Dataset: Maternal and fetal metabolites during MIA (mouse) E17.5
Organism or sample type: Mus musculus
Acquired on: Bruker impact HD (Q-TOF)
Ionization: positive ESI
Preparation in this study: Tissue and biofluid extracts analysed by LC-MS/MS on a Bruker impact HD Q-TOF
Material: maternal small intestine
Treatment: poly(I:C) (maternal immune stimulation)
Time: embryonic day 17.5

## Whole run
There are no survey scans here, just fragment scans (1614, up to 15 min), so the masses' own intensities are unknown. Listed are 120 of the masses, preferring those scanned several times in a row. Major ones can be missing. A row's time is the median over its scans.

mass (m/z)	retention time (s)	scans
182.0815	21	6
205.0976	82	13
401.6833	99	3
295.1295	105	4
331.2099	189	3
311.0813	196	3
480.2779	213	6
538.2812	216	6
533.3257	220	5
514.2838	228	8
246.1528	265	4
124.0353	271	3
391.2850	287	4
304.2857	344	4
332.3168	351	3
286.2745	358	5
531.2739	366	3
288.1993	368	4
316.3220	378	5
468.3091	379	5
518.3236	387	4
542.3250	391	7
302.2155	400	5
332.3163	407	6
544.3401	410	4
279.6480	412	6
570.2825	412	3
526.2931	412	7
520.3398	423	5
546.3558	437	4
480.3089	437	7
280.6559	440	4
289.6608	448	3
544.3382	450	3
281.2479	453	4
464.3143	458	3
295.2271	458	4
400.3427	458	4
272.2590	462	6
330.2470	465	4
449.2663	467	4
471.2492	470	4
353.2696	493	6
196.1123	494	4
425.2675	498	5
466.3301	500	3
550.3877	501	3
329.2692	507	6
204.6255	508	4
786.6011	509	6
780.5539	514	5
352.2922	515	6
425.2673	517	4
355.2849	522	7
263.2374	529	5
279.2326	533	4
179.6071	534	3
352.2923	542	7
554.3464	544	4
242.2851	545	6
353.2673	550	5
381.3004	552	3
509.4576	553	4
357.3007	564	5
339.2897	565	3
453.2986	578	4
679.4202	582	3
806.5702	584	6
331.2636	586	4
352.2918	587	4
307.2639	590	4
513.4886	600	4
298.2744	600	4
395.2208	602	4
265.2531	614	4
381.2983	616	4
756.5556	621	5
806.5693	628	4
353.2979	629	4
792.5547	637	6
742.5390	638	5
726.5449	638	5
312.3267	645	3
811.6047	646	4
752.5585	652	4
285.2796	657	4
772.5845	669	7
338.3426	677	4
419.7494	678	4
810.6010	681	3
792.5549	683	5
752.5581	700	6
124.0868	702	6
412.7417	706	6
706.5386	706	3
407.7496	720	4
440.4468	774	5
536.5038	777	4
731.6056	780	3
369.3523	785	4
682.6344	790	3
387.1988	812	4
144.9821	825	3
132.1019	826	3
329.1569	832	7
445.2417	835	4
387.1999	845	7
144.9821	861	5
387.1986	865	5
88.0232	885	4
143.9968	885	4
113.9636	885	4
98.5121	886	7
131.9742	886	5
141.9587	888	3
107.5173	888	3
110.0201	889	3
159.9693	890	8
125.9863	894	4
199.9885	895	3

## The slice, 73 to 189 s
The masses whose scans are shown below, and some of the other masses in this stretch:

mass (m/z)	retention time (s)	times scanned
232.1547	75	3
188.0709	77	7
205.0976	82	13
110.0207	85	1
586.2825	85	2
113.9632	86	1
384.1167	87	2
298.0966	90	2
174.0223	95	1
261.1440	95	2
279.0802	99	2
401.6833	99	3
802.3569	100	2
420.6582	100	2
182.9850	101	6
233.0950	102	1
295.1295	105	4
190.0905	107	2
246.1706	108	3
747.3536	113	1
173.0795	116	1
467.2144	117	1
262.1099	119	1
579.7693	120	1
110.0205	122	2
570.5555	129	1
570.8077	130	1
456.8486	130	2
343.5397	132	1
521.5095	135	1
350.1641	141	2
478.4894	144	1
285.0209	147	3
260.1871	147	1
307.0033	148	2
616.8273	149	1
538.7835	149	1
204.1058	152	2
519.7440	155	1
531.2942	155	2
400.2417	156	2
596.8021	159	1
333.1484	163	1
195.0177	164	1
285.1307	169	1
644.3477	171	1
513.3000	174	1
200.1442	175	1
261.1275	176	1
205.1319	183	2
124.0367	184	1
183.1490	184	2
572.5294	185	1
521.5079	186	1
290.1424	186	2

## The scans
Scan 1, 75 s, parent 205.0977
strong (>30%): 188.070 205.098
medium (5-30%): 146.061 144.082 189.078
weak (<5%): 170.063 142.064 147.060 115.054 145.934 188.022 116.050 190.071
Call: Likely Tryptophan, NC(Cc1c[nH]c2ccccc12)C(=O)O (C11H12N2O2, [M+H]+). (p = 0.87). Class: Indoles and derivatives. A better scan would help confirm this.
Annotated peaks: 188.070 C11H10NO2+ loss of NH3; 205.098 C11H13N2O2+ precursor
Chance of each structure for C11H12N2O2 [M+H]+: Tryptophan, NC(Cc1c[nH]c2ccccc12)C(=O)O (0.87); other (0.13)

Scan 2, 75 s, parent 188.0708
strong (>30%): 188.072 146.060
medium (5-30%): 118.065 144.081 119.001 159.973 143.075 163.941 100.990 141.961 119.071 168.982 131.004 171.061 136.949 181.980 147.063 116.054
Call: Comes out with scan 1, and the two masses fit one molecule, C11H12N2O2, as [M+H]+ there and [M+H-NH3]+ here. From this scan alone: Neutral losses: C2H2O to 146.060, CO2 to 144.081. Candidate ion formulas, none certain: C11H10NO2+, score 0.89. If C11H10NO2+: peaks explained: 146.060 C9H8NO+, 144.081 C10H10N+, 118.065 C8H8N+. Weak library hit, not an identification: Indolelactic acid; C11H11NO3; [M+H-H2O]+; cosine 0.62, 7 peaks.

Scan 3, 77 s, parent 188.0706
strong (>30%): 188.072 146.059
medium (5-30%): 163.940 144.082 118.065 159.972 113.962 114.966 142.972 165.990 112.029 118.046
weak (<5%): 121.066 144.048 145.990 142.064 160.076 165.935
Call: Elutes with scan 1, and together they fit one molecule, C11H12N2O2, as [M+H]+ there and [M+H-NH3]+ here. The ion is then C11H10NO2+.

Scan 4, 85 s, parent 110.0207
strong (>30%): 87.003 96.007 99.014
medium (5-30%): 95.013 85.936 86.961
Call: No confident formula. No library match.

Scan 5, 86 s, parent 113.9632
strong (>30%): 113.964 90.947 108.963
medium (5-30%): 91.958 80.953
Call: Reads as inorganic or metal-containing ion. (p = 0.65)

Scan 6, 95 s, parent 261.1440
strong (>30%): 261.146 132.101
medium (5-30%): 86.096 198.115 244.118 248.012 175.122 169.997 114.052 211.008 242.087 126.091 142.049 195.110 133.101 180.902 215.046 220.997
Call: Neutral losses: NH3 to 244.118, C5H7NO3 to 132.101. Fragments with one fitting formula: 133.101 C10H13+, 126.091 C7H12NO+. No confident formula. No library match.

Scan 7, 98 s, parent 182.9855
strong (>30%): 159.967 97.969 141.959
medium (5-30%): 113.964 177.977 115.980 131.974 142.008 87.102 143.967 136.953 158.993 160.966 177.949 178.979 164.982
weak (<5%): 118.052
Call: Reads as inorganic or metal-containing ion. (p = 0.80)

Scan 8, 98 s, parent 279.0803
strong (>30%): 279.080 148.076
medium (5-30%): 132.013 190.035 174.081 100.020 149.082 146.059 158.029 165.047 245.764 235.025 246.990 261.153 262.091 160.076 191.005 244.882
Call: Tentatively O=C(O)C1CSC(Cc2c[nH]c3ccc(O)cc23)N1 (C13H14N2O3S, [M+H]+).

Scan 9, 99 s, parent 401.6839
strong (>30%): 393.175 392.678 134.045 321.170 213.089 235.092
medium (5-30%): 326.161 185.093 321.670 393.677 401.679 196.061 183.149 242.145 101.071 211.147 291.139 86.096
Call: Fragments with one fitting formula: 101.071 C4H9N2O+, 86.096 C5H12N+. No confident formula. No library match.

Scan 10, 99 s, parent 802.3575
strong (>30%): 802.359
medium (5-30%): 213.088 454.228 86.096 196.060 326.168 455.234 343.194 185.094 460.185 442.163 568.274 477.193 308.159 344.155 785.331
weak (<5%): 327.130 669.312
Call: Neutral losses: NH3 to 785.331. Fragments with one fitting formula: 86.096 C5H12N+. Often a marker: 86.096 (leucine or isoleucine immonium); isomers are possible. No confident formula. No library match.

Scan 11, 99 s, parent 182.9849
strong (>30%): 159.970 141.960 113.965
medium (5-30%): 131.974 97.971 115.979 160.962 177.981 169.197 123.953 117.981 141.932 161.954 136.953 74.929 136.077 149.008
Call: Reads as inorganic or metal-containing ion. (p = 0.80)

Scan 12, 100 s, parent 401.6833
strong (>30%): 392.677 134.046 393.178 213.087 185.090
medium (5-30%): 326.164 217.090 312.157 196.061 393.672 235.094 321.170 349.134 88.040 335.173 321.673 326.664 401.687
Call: Fragments with one fitting formula: 134.046 C5H4N5+, 88.040 C3H6NO2+. No confident formula. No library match.

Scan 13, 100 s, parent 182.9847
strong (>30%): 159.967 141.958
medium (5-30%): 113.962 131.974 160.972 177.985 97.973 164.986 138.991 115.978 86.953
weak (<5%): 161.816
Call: Reads as inorganic or metal-containing ion. (p = 0.80)

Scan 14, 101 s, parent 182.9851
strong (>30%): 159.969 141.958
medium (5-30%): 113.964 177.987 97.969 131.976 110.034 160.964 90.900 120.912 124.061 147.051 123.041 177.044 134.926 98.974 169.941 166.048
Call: Reads as inorganic or metal-containing ion. (p = 0.80)

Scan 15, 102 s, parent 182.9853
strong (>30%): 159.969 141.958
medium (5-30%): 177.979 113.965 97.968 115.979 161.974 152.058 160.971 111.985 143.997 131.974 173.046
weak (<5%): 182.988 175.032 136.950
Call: Reads as inorganic or metal-containing ion. (p = 0.80)

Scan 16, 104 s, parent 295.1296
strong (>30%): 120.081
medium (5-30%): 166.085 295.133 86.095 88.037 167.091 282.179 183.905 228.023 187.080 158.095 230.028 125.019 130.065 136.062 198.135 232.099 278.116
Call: C14H19N2O5+; most likely C14H18N2O5 as [M+H]+. No structure assigned.

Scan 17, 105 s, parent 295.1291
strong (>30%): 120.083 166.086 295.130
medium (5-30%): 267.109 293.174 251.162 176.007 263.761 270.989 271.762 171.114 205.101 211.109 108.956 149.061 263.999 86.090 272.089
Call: C14H19N2O5+; most likely C14H18N2O5 as [M+H]+. No structure assigned. Much of the strong signal is not assigned to this ion.

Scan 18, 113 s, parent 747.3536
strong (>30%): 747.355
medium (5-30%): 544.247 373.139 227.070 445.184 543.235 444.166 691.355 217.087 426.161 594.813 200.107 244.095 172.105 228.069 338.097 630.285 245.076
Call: Formula only (level 4): C37H44F2N10O5, [M+H]+.
Annotated peaks: 228.069 C8H8F2N5O+; 630.285 C33H37FN7O5+; 691.355 C36H45F2N8O4+ loss of CN2O; 747.355 C37H45F2N10O5+ precursor

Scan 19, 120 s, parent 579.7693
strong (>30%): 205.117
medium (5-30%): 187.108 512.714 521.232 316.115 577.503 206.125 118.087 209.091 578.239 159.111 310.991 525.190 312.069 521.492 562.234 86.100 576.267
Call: Fragments with one fitting formula: 118.087 C5H12NO2+. No confident formula. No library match.

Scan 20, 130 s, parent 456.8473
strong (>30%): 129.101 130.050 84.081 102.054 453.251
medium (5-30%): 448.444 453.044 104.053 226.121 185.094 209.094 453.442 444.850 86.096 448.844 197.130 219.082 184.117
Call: Fragments with one fitting formula: 130.050 C5H8NO3+, 102.054 C4H8NO2+, 86.096 C5H12N+, 84.081 C5H10N+. Often a marker: 84.081 (lysine or pipecolate immonium); isomers are possible. No confident formula. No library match.

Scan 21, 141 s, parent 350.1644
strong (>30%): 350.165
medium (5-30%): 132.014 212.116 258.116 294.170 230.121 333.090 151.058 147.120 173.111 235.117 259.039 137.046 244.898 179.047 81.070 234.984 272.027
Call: Fragments with one fitting formula: 137.046 C5H5N4O+, 81.070 C6H9+. No confident formula. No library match.

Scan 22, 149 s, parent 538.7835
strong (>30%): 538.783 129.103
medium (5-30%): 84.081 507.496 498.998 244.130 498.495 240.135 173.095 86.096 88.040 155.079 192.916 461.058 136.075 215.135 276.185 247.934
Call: Fragments with one fitting formula: 129.103 C6H13N2O+, 86.096 C5H12N+, 84.081 C5H10N+. Often a marker: 86.096 (leucine or isoleucine immonium), 84.081 (lysine or pipecolate immonium); isomers are possible. No confident formula. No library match.

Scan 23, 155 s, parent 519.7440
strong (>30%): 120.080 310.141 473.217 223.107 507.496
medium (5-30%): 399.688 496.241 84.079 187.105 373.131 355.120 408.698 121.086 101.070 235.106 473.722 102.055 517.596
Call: Fragments with one fitting formula: 120.080 C8H10N+, 102.055 C4H8NO2+. Often a marker: 120.080 (phenylalanine immonium); isomers are possible. No confident formula. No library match.

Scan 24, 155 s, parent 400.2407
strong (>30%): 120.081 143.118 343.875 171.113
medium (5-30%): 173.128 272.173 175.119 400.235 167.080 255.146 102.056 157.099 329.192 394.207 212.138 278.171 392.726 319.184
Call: Fragments with one fitting formula: 171.113 C8H15N2O2+, 143.118 C7H15N2O+, 120.081 C8H10N+. Often a marker: 120.081 (phenylalanine immonium); isomers are possible. No confident formula. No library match.

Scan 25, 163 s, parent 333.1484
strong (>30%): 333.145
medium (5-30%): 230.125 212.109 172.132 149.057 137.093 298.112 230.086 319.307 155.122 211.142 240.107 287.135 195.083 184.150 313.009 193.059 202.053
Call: Neutral losses: H2O + NH3 to 298.112. No confident formula. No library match.

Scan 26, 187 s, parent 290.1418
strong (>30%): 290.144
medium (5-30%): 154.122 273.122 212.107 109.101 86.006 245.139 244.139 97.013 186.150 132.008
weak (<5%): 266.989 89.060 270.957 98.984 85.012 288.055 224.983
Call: Fragments with one fitting formula: 109.101 C8H13+, 89.060 C4H9O2+. Often a marker: 89.060 (polyethylene glycol unit); isomers are possible. No confident formula. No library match.

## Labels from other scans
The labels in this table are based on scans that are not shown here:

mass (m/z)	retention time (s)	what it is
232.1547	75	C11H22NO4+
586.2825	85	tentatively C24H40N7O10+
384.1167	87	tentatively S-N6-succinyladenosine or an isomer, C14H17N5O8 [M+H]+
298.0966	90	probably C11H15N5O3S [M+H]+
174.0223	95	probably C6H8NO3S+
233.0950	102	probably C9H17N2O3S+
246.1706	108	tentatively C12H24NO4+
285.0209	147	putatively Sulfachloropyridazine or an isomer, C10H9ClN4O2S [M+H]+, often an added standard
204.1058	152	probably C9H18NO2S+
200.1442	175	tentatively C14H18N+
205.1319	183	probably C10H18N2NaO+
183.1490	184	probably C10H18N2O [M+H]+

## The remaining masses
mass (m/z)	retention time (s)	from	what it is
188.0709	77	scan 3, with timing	probably [M+H-NH3]+ of the molecule that gives 205.0976 (likely Tryptophan)
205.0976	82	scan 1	likely Tryptophan, C11H12N2O2 [M+H]+
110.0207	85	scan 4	unassigned
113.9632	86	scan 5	probably an inorganic or metal-containing ion
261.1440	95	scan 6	unassigned
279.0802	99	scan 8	tentatively O=C(O)C1CSC(Cc2c[nH]c3ccc(O)cc23)N1, C13H14N2O3S [M+H]+
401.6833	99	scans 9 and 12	unassigned
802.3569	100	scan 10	unassigned
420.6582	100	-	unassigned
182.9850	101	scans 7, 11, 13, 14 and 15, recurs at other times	probably an inorganic or metal-containing ion (perhaps background, or a peak's tail)
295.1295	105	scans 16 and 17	probably C14H18N2O5 [M+H]+
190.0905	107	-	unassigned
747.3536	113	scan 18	probably C37H44F2N10O5 [M+H]+
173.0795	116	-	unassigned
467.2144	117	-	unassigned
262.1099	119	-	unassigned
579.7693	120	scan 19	unassigned
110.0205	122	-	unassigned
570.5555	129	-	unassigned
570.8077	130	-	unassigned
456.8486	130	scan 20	unassigned
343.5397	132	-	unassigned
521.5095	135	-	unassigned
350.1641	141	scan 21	unassigned
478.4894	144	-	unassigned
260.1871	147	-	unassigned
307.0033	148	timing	probably [M+Na]+ of the molecule that gives 285.0209 (putatively Sulfachloropyridazine or an isomer), often an added standard
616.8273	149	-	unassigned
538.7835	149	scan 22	unassigned
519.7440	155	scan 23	unassigned
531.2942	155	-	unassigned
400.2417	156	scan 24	unassigned
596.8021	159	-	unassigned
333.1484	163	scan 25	unassigned
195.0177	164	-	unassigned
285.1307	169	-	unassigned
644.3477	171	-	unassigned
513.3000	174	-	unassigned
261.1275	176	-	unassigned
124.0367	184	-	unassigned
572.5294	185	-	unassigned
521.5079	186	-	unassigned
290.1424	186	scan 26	unassigned

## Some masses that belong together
- At 82 s, 2 masses probably come from one molecule, likely Tryptophan (C11H12N2O2): 205.0976 [M+H]+ and 188.0709 [M+H-NH3]+.
- At 147 s, 2 masses probably come from one molecule, putatively Sulfachloropyridazine or an isomer (C10H9ClN4O2S), often an added standard: 285.0209 [M+H]+ and 307.0033 [M+Na]+.